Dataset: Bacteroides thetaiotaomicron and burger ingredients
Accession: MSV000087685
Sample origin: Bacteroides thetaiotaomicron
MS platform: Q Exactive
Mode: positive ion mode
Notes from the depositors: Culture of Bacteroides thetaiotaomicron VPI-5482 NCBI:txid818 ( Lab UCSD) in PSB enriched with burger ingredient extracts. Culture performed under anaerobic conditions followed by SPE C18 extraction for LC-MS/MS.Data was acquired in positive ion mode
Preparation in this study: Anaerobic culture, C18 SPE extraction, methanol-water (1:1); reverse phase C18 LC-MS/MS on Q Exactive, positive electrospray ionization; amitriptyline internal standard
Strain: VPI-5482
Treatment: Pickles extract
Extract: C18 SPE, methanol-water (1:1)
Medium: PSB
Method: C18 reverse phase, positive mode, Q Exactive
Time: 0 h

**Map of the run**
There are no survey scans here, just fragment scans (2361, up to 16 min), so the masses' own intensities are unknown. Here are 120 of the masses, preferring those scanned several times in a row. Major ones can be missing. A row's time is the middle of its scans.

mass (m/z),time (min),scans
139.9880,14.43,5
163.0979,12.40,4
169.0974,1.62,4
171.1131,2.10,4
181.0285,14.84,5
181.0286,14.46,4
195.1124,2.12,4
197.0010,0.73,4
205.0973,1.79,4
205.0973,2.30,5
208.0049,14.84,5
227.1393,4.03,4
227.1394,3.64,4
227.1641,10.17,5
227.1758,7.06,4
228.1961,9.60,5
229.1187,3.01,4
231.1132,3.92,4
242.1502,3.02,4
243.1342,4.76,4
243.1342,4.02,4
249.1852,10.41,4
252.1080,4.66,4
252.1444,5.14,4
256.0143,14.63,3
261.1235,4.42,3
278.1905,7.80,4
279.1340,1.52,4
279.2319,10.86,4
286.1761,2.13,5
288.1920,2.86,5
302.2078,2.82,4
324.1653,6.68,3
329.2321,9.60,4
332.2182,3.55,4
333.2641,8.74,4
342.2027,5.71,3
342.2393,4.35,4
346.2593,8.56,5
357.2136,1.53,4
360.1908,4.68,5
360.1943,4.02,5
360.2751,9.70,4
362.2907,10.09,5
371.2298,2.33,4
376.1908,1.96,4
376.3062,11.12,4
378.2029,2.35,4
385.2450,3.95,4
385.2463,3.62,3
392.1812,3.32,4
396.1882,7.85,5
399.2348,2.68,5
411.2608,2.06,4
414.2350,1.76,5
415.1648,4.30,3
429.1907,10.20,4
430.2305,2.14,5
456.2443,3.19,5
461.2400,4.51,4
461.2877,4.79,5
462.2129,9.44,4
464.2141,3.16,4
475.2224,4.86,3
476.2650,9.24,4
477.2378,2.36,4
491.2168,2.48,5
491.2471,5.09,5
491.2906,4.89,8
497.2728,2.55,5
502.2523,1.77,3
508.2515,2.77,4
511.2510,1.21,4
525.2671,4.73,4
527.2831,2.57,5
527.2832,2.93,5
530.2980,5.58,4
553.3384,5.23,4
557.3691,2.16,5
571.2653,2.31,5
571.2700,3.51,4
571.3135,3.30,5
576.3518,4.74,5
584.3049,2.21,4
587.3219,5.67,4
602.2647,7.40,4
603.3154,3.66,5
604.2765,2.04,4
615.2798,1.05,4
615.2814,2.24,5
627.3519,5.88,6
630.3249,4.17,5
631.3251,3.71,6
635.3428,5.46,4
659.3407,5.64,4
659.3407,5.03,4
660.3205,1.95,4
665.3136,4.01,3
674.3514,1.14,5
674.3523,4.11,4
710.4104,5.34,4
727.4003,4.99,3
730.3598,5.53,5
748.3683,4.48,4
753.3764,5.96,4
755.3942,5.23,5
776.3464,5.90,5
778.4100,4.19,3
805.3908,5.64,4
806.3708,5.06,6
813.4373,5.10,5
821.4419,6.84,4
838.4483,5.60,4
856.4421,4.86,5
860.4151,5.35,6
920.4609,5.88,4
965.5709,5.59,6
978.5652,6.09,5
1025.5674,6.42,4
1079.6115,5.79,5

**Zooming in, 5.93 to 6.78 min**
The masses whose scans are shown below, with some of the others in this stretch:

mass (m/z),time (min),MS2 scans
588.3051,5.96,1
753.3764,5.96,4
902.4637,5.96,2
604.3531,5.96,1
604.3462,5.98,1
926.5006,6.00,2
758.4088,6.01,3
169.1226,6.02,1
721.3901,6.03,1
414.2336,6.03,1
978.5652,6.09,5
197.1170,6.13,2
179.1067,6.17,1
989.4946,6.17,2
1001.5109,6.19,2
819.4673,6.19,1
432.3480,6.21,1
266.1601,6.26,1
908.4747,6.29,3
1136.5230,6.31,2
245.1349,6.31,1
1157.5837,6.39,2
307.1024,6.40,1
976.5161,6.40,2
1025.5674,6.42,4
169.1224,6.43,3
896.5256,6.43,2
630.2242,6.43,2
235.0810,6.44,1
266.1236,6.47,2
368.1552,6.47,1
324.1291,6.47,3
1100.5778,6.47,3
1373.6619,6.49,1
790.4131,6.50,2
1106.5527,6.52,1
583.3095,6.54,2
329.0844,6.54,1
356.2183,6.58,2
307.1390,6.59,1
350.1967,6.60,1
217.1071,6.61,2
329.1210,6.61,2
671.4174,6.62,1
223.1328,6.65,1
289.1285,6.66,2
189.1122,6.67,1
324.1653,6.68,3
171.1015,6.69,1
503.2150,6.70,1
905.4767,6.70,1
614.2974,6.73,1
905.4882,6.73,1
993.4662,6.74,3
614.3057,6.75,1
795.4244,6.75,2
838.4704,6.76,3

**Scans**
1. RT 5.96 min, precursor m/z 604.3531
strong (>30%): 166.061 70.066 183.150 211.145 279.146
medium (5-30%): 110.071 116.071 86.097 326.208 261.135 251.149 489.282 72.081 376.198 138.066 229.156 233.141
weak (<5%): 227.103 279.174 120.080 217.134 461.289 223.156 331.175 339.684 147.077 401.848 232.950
Low-mass fragments fit 138.066 C6H8N3O+, 116.071 C5H10NO2+, 110.071 C5H8N3+, 86.097 C5H12N+, 72.081 C4H10N+, 70.066 C4H8N+. Possible markers: 110.071 (histidine immonium), 86.097 (leucine or isoleucine immonium), 70.066 (proline immonium).

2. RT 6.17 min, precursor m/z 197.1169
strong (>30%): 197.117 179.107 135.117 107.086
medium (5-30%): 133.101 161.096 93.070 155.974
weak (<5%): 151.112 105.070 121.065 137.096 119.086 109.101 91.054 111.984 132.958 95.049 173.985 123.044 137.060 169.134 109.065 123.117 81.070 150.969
Level 2: Loliolide | C11H16O3 | [M+H]+ | C1C(O)CC2(C)OC(=O)C=C2C1(C)C. Belongs to Benzofurans.
Annotated peaks:
  81.070 = C6H9+
  91.054 = C7H7+
  93.070 = C7H9+
  95.049 = C6H7O+
  105.070 = C8H9+
  107.086 = C8H11+
  109.065 = C7H9O+
  109.101 = C8H13+
  119.086 = C9H11+
  121.065 = C8H9O+
  123.044 = C7H7O2+
  123.117 = C9H15+
  133.101 = C10H13+
  135.117 = C10H15+
  137.060 = C8H9O2+
  137.096 = C9H13O+
  151.112 = C10H15O+
  161.096 = C11H13O+
  179.107 = C11H15O2+
  197.117 = C11H17O3+ (precursor)

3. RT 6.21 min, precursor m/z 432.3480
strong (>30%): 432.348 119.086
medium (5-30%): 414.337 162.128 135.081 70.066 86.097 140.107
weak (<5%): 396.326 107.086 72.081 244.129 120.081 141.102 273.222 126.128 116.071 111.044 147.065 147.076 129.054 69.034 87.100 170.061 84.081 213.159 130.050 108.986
Ion C27H46NO3+, likely [M+H]+ of C27H45NO3; structure open. (p = 0.96). Class: Steroids and steroid derivatives.
Annotated peaks:
  70.066 = C4H8N+
  72.081 = C4H10N+
  86.097 = C5H12N+
  107.086 = C8H11+
  111.044 = C6H7O2+
  116.071 = C5H10NO2+
  119.086 = C9H11+
  120.081 = C8H10N+
  126.128 = C8H16N+
  135.081 = C9H11O+
  140.107 = C8H14NO+
  162.128 = C11H16N+
  273.222 = C19H29O+
  396.326 = C27H42NO+
  414.337 = C27H44NO2+
  432.348 = C27H46NO3+ (precursor)

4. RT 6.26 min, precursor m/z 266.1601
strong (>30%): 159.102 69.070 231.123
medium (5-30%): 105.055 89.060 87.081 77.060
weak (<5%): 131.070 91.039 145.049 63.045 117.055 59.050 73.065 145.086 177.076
Ion C11H24NO6+, likely [M+NH4]+ of C11H20O6; structure open. (p = 0.99).
Annotated peaks:
  69.070 = C5H9+
  77.060 = C3H9O2+
  87.081 = C5H11O+
  89.060 = C4H9O2+
  91.039 = C3H7O3+
  105.055 = C4H9O3+
  131.070 = C6H11O3+
  159.102 = C8H15O3+
  231.123 = C11H19O5+

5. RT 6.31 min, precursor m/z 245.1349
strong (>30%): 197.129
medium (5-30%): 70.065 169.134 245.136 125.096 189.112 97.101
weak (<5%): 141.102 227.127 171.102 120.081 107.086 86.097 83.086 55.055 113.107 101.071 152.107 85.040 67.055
Unassigned.

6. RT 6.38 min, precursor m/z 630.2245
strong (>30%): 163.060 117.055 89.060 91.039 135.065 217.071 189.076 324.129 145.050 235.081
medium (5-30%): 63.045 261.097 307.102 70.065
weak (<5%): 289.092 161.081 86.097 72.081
Ion formula C24H40NO18+; adduct and structure open. (p = 0.91). Class: Carboxylic acids and derivatives.
Annotated peaks:
  63.045 = C2H7O2+
  89.060 = C4H9O2+
  91.039 = C3H7O3+
  117.055 = C5H9O3+
  135.065 = C5H11O4+
  145.050 = C6H9O4+
  163.060 = C6H11O5+
  189.076 = C8H13O5+
  217.071 = C9H13O6+
  235.081 = C9H15O7+
  261.097 = C11H17O7+
  289.092 = C12H17O8+
  307.102 = C12H19O9+
  324.129 = C12H22NO9+

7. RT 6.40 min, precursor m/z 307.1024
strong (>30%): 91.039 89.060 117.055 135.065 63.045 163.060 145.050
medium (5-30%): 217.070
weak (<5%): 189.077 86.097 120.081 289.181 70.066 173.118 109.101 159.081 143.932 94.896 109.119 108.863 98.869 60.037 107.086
Ion formula C12H19O9+; adduct and structure open. (p = 0.95). Class: Carboxylic acids and derivatives.
Annotated peaks:
  63.045 = C2H7O2+
  89.060 = C4H9O2+
  91.039 = C3H7O3+
  117.055 = C5H9O3+
  135.065 = C5H11O4+
  145.050 = C6H9O4+
  163.060 = C6H11O5+
  217.070 = C9H13O6+

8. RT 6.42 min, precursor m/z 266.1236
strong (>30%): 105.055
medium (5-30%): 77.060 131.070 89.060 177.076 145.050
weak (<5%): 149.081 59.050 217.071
Ion formula C10H20NO7+; adduct and structure open. (p = 0.97). Class: Carboxylic acids and derivatives.
Annotated peaks:
  77.060 = C3H9O2+
  89.060 = C4H9O2+
  105.055 = C4H9O3+
  131.070 = C6H11O3+
  145.050 = C6H9O4+
  177.076 = C7H13O5+

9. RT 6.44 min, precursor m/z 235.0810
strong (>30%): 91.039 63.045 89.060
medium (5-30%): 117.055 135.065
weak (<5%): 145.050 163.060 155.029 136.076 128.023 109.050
Tentatively 2-[2-(2-hydroxypropanoyloxy)propanoyloxy]propanoic acid, CC(O)C(=O)OC(C)C(=O)OC(C)C(=O)O (C9H14O7, [M+H]+). (p = 0.55).
Ranked candidates for C9H14O7 [M+H]+:
  2-[2-(2-hydroxypropanoyloxy)propanoyloxy]propanoic acid, CC(O)C(=O)OC(C)C(=O)OC(C)C(=O)O 0.55
  CC(O)C(=O)OC(=O)C(C)OC(=O)C(C)O 0.05
  COC(=O)COC(=O)C(C)OC(=O)C(C)O 0.04
  none of these 0.36
Annotated peaks:
  63.045 = C2H7O2+
  89.060 = C4H9O2+
  91.039 = C3H7O3+
  117.055 = C5H9O3+
  135.065 = C5H11O4+

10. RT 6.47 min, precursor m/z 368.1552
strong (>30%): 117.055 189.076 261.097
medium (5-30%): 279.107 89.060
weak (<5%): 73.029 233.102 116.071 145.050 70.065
Ion C14H26NO10+, likely [M+NH4]+ of C14H22O10; structure open. (p = 0.99). Class: Carboxylic acids and derivatives.
Ranked candidates for C14H22O10 [M+NH4]+:
  CC(O)C(=O)OC(C)C(=O)OCCOC(=O)C(C)OC(=O)C(C)O 0.46
  none of these 0.54
Annotated peaks:
  73.029 = C3H5O2+
  89.060 = C4H9O2+
  117.055 = C5H9O3+
  189.076 = C8H13O5+
  261.097 = C11H17O7+
  279.107 = C11H19O8+

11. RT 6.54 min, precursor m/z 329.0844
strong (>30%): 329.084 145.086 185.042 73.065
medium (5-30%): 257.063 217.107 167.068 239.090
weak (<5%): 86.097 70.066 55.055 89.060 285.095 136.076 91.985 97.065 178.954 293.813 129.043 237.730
Ion C12H18NaO9+, likely [M+Na]+ of C12H18O9; structure open. (p = 0.98). Class: Carboxylic acids and derivatives.
Ranked candidates for C12H18O9 [M+Na]+:
  CC(O)C(=O)OC(C)C(=O)OC(C)C(=O)OC(C)C(=O)O 0.28
  none of these 0.72
Annotated peaks:
  73.065 = C4H9O+
  145.086 = C7H13O3+
  167.068 = C7H12NaO3+
  185.042 = C6H10NaO5+
  217.107 = C10H17O5+
  239.090 = C10H16NaO5+
  257.063 = C9H14NaO7+
  329.084 = C12H18NaO9+ (precursor)

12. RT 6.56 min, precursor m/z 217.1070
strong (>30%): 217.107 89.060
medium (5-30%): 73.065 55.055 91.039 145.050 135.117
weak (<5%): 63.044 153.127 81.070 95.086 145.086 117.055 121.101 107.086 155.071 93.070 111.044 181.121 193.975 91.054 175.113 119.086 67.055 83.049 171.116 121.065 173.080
Best ion formula, uncertain: C10H17O5+. The call may need more than this one scan. (p = 0.76).
Ranked candidates:
  bis(2-hydroxyethyl) hexanedioate, O=C(CCCCC(=O)OCCO)OCCO as [M+H-H2O]+ 0.10
  Lactone G (AA-DEG), O=C1CCCCC(=O)OCCOCCO1 as [M+H]+ 0.10
  6-[2-(2-hydroxyethoxy)ethoxy]-6-oxohexanoic acid, O=C(O)CCCCC(=O)OCCOCCO as [M+H-H2O]+ 0.07
  none of these 0.73
Annotated peaks:
  55.055 = C4H7+
  63.044 = C2H7O2+
  73.065 = C4H9O+
  81.070 = C6H9+
  89.060 = C4H9O2+
  91.039 = C3H7O3+
  145.050 = C6H9O4+
  217.107 = C10H17O5+ (precursor)

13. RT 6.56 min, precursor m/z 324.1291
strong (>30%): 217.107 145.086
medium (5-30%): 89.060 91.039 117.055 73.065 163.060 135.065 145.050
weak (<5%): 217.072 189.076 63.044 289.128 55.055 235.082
Elutes with scan 11, and together they fit one molecule, C12H18O9, as [M+Na]+ there and [M+NH4]+ here. The ion is then C12H22NO9+.
Annotated peaks:
  73.065 = C4H9O+
  89.060 = C4H9O2+
  91.039 = C3H7O3+
  117.055 = C5H9O3+
  135.065 = C5H11O4+
  145.050 = C6H9O4+
  145.086 = C7H13O3+
  163.060 = C6H11O5+
  217.072 = C9H13O6+
  217.107 = C10H17O5+

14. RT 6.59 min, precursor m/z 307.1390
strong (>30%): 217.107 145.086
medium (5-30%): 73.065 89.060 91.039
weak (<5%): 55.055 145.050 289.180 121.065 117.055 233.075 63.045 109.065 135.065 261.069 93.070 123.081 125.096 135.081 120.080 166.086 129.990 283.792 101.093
Ion formula C13H23O8+; adduct and structure open. (p = 0.95).
Annotated peaks:
  55.055 = C4H7+
  73.065 = C4H9O+
  89.060 = C4H9O2+
  91.039 = C3H7O3+
  145.086 = C7H13O3+
  217.107 = C10H17O5+

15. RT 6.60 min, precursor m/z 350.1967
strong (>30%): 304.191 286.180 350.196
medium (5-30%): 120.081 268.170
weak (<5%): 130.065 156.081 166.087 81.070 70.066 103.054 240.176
Ion C19H28NO5+, likely [M+H]+ of C19H27NO5; structure open. (p = 0.92). Class: Carboxylic acids and derivatives.
Annotated peaks:
  120.081 = C8H10N+
  268.170 = C18H22NO+
  286.180 = C18H24NO2+
  304.191 = C18H26NO3+
  350.196 = C19H28NO5+ (precursor)

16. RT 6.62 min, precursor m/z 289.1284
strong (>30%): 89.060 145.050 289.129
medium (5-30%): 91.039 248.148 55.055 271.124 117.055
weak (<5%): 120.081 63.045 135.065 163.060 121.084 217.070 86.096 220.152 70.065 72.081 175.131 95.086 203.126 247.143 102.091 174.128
Best ion formula, uncertain: C13H21O7+. (p = 0.75).
Annotated peaks:
  55.055 = C4H7+
  89.060 = C4H9O2+
  91.039 = C3H7O3+
  117.055 = C5H9O3+
  145.050 = C6H9O4+
  289.129 = C13H21O7+ (precursor)

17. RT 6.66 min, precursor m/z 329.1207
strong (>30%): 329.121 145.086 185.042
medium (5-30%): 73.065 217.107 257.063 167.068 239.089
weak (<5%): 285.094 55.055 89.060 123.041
Ion C13H22NaO8+, likely [M+Na]+ of C13H22O8; structure open. (p = 0.93).
Annotated peaks:
  55.055 = C4H7+
  73.065 = C4H9O+
  145.086 = C7H13O3+
  167.068 = C7H12NaO3+
  185.042 = C6H10NaO5+
  217.107 = C10H17O5+
  239.089 = C10H16NaO5+
  257.063 = C9H14NaO7+
  285.094 = C11H18NaO7+
  329.121 = C13H22NaO8+ (precursor)

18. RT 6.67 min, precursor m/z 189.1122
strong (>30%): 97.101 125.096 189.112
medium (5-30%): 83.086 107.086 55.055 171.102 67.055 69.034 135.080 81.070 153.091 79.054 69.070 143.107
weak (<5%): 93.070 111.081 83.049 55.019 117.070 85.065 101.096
Azelaic acid, C9H16O4, [M+H]+, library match (level 2). SMILES O=C(O)CCCCCCCC(=O)O Shorthand FA 9:1;O2. Compound class: Fatty Acyls.
Annotated peaks:
  55.019 = C3H3O+
  55.055 = C4H7+
  67.055 = C5H7+
  69.034 = C4H5O+
  69.070 = C5H9+
  79.054 = C6H7+
  81.070 = C6H9+
  83.049 = C5H7O+
  83.086 = C6H11+
  93.070 = C7H9+
  97.101 = C7H13+
  101.096 = C6H13O+
  107.086 = C8H11+
  111.081 = C7H11O+
  117.070 = C9H9+
  125.096 = C8H13O+
  135.080 = C9H11O+
  143.107 = C8H15O2+
  153.091 = C9H13O2+
  171.102 = C9H15O3+
  189.112 = C9H17O4+ (precursor)

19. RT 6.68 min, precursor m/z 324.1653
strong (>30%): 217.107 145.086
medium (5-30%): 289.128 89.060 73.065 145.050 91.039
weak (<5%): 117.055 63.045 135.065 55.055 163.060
Elutes with scan 17, and the two masses fit one molecule, C13H22O8, as [M+Na]+ there and [M+NH4]+ here. So this ion is probably C13H26NO8+.
Annotated peaks:
  73.065 = C4H9O+
  89.060 = C4H9O2+
  91.039 = C3H7O3+
  117.055 = C5H9O3+
  145.050 = C6H9O4+
  145.086 = C7H13O3+
  217.107 = C10H17O5+
  289.128 = C13H21O7+

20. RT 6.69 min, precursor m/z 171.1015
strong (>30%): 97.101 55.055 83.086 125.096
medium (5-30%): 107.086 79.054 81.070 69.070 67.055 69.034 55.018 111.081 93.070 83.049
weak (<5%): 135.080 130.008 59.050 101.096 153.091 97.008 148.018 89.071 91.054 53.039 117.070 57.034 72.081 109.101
Appears at about the same time as scan 18, and together they fit one molecule, C9H16O4, as [M+H]+ there and [M+H-H2O]+ here. The ion is then C9H15O3+.
Annotated peaks:
  55.018 = C3H3O+
  55.055 = C4H7+
  67.055 = C5H7+
  69.034 = C4H5O+
  69.070 = C5H9+
  79.054 = C6H7+
  81.070 = C6H9+
  83.049 = C5H7O+
  83.086 = C6H11+
  93.070 = C7H9+
  97.101 = C7H13+
  107.086 = C8H11+
  111.081 = C7H11O+
  125.096 = C8H13O+

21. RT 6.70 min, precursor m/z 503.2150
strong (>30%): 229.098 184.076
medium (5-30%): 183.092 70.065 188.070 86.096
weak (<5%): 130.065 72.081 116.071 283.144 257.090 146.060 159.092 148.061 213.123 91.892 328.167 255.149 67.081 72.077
Low-mass fragments fit 86.096 C5H12N+, 70.065 C4H8N+.

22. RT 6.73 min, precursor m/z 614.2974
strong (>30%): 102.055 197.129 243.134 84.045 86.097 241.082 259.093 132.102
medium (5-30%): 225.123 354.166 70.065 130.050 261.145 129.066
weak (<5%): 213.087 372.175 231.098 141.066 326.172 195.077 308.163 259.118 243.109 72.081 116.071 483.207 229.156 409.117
Low-mass fragments fit 132.102 C6H14NO2+, 130.050 C5H8NO3+, 129.066 C5H9N2O2+, 102.055 C4H8NO2+, 86.097 C5H12N+, 84.045 C4H6NO+, 70.065 C4H8N+. Possible markers: 86.097 (leucine or isoleucine immonium), 84.045 (glutamate or glutamine fragment), 70.065 (proline immonium). Formula candidates: C34H40N5O6+ 0.14.

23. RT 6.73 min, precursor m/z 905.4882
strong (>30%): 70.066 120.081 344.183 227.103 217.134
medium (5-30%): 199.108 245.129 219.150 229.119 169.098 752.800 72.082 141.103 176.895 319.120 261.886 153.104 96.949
Low-mass fragments fit 169.098 C8H13N2O2+, 120.081 C8H10N+, 70.066 C4H8N+. Possible markers: 120.081 (phenylalanine immonium), 70.066 (proline immonium).

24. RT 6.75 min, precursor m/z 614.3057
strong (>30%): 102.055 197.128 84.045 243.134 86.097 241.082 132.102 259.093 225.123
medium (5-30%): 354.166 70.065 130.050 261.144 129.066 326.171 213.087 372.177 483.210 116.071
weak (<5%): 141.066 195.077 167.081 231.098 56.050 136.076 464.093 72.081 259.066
Ion C27H44N5O11+, likely [M+H]+ of C27H43N5O11; structure open. (p = 0.96). Class: Polypeptides.
Ranked candidates for C27H43N5O11 [M+H]+:
  CC(C)CC(NC(=O)C(CCC(=O)O)NC(=O)C(CCC(=O)O)NC(=O)C(CC(C)C)NC(=O)C1CCC(=O)N1)C(=O)O (in silico) 0.11
  CCC(C)C(NC(=O)C(CCC(=O)O)NC(=O)C(CCC(=O)O)NC(=O)C(NC(=O)C1CCC(=O)N1)C(C)CC)C(=O)O (in silico) 0.05
  none of these 0.84
Annotated peaks:
  70.065 = C4H8N+
  84.045 = C4H6NO+
  86.097 = C5H12N+
  102.055 = C4H8NO2+
  116.071 = C5H10NO2+
  129.066 = C5H9N2O2+
  130.050 = C5H8NO3+
  132.102 = C6H14NO2+
  141.066 = C6H9N2O2+
  197.128 = C10H17N2O2+
  213.087 = C9H13N2O4+
  225.123 = C11H17N2O3+
  241.082 = C10H13N2O5+
  243.134 = C11H19N2O4+
  259.093 = C10H15N2O6+
  261.144 = C11H21N2O5+
  326.171 = C15H24N3O5+
  354.166 = C16H24N3O6+
  372.177 = C16H26N3O7+

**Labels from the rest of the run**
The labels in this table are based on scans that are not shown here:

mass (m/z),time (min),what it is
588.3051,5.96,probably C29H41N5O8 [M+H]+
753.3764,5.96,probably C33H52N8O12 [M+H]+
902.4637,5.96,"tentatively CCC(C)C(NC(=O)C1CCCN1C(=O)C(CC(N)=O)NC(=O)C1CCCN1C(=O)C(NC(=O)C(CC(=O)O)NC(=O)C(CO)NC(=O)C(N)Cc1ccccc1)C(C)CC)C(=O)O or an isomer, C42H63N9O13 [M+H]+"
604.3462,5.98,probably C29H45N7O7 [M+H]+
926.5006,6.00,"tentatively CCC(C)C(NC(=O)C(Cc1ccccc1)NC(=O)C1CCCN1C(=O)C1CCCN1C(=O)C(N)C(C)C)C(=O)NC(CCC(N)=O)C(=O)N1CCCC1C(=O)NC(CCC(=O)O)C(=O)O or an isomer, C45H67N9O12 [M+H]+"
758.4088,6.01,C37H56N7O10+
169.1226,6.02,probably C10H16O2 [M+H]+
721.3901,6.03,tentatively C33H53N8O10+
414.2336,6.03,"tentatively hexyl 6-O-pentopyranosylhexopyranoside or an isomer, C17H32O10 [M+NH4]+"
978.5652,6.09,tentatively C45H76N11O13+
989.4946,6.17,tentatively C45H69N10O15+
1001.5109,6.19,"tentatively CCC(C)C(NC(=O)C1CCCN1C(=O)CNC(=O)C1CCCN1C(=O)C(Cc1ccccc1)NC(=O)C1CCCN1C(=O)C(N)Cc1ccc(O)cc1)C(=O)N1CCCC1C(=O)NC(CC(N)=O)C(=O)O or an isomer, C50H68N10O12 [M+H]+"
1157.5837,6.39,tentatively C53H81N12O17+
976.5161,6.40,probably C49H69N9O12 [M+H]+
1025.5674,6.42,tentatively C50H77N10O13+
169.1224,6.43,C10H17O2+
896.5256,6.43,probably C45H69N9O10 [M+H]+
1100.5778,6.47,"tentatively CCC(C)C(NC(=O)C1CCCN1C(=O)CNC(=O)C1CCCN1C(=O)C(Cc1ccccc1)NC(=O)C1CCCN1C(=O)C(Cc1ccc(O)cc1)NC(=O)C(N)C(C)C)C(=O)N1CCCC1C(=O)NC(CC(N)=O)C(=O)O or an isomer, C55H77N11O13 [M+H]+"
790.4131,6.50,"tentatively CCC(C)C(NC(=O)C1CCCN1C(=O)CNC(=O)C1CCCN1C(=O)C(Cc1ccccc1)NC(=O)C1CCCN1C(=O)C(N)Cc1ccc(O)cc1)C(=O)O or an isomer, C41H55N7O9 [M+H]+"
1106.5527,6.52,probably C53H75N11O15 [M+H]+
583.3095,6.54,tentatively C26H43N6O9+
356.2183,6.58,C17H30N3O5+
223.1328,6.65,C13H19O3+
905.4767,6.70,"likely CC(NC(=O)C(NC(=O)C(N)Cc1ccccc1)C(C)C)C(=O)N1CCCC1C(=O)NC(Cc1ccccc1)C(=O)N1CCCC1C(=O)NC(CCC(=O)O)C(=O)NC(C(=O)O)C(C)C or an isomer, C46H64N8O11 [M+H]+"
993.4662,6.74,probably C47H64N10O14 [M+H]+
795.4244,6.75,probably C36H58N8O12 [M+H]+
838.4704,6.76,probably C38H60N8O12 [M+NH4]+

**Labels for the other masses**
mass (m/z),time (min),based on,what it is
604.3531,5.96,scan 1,unknown
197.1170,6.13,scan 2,"putatively Loliolide, C11H16O3 [M+H]+"
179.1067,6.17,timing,probably [M+H-H2O]+ of the molecule that gives 197.1170 (putatively Loliolide)
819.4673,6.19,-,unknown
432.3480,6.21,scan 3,probably C27H45NO3 [M+H]+
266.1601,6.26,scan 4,probably C11H20O6 [M+NH4]+
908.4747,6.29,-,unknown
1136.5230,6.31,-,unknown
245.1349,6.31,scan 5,unknown
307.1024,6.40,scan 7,C12H19O9+
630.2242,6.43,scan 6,C24H40NO18+
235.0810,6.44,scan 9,"tentatively 2-[2-(2-hydroxypropanoyloxy)propanoyloxy]propanoic acid, C9H14O7 [M+H]+, usually a lab contaminant"
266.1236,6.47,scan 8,C10H20NO7+
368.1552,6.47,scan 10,probably C14H22O10 [M+NH4]+
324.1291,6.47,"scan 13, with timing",probably [M+NH4]+ of the molecule that gives 329.0844 (C12H18O9)
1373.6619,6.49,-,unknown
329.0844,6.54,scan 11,probably C12H18O9 [M+Na]+
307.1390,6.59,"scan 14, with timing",probably [M+H]+ of the molecule that gives 329.1210 (C13H22O8)
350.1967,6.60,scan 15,probably C19H27NO5 [M+H]+
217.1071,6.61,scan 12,tentatively C10H17O5+
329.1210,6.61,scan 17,probably C13H22O8 [M+Na]+
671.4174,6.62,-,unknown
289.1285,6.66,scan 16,tentatively C13H21O7+
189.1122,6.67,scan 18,"putatively Azelaic acid, C9H16O4 [M+H]+"
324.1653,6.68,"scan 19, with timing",probably [M+NH4]+ of the molecule that gives 329.1210 (C13H22O8)
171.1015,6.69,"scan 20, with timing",probably [M+H-H2O]+ of the molecule that gives 189.1122 (putatively Azelaic acid)
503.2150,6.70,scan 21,unknown
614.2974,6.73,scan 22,unknown
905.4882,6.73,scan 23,unknown
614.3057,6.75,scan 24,probably C27H43N5O11 [M+H]+

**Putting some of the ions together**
- At 6.13 min, 2 masses probably come from one molecule, putatively Loliolide (C11H16O3): 197.1170 [M+H]+ and 179.1067 [M+H-H2O]+.
- At 6.54 min, 2 masses probably come from one molecule, C12H18O9: 329.0844 [M+Na]+ and 324.1291 [M+NH4]+.
- At 6.61 min, 3 masses probably come from one molecule, C13H22O8: 329.1210 [M+Na]+, 307.1390 [M+H]+ and 324.1653 [M+NH4]+.
- At 6.67 min, 2 masses probably come from one molecule, putatively Azelaic acid (C9H16O4): 189.1122 [M+H]+ and 171.1015 [M+H-H2O]+.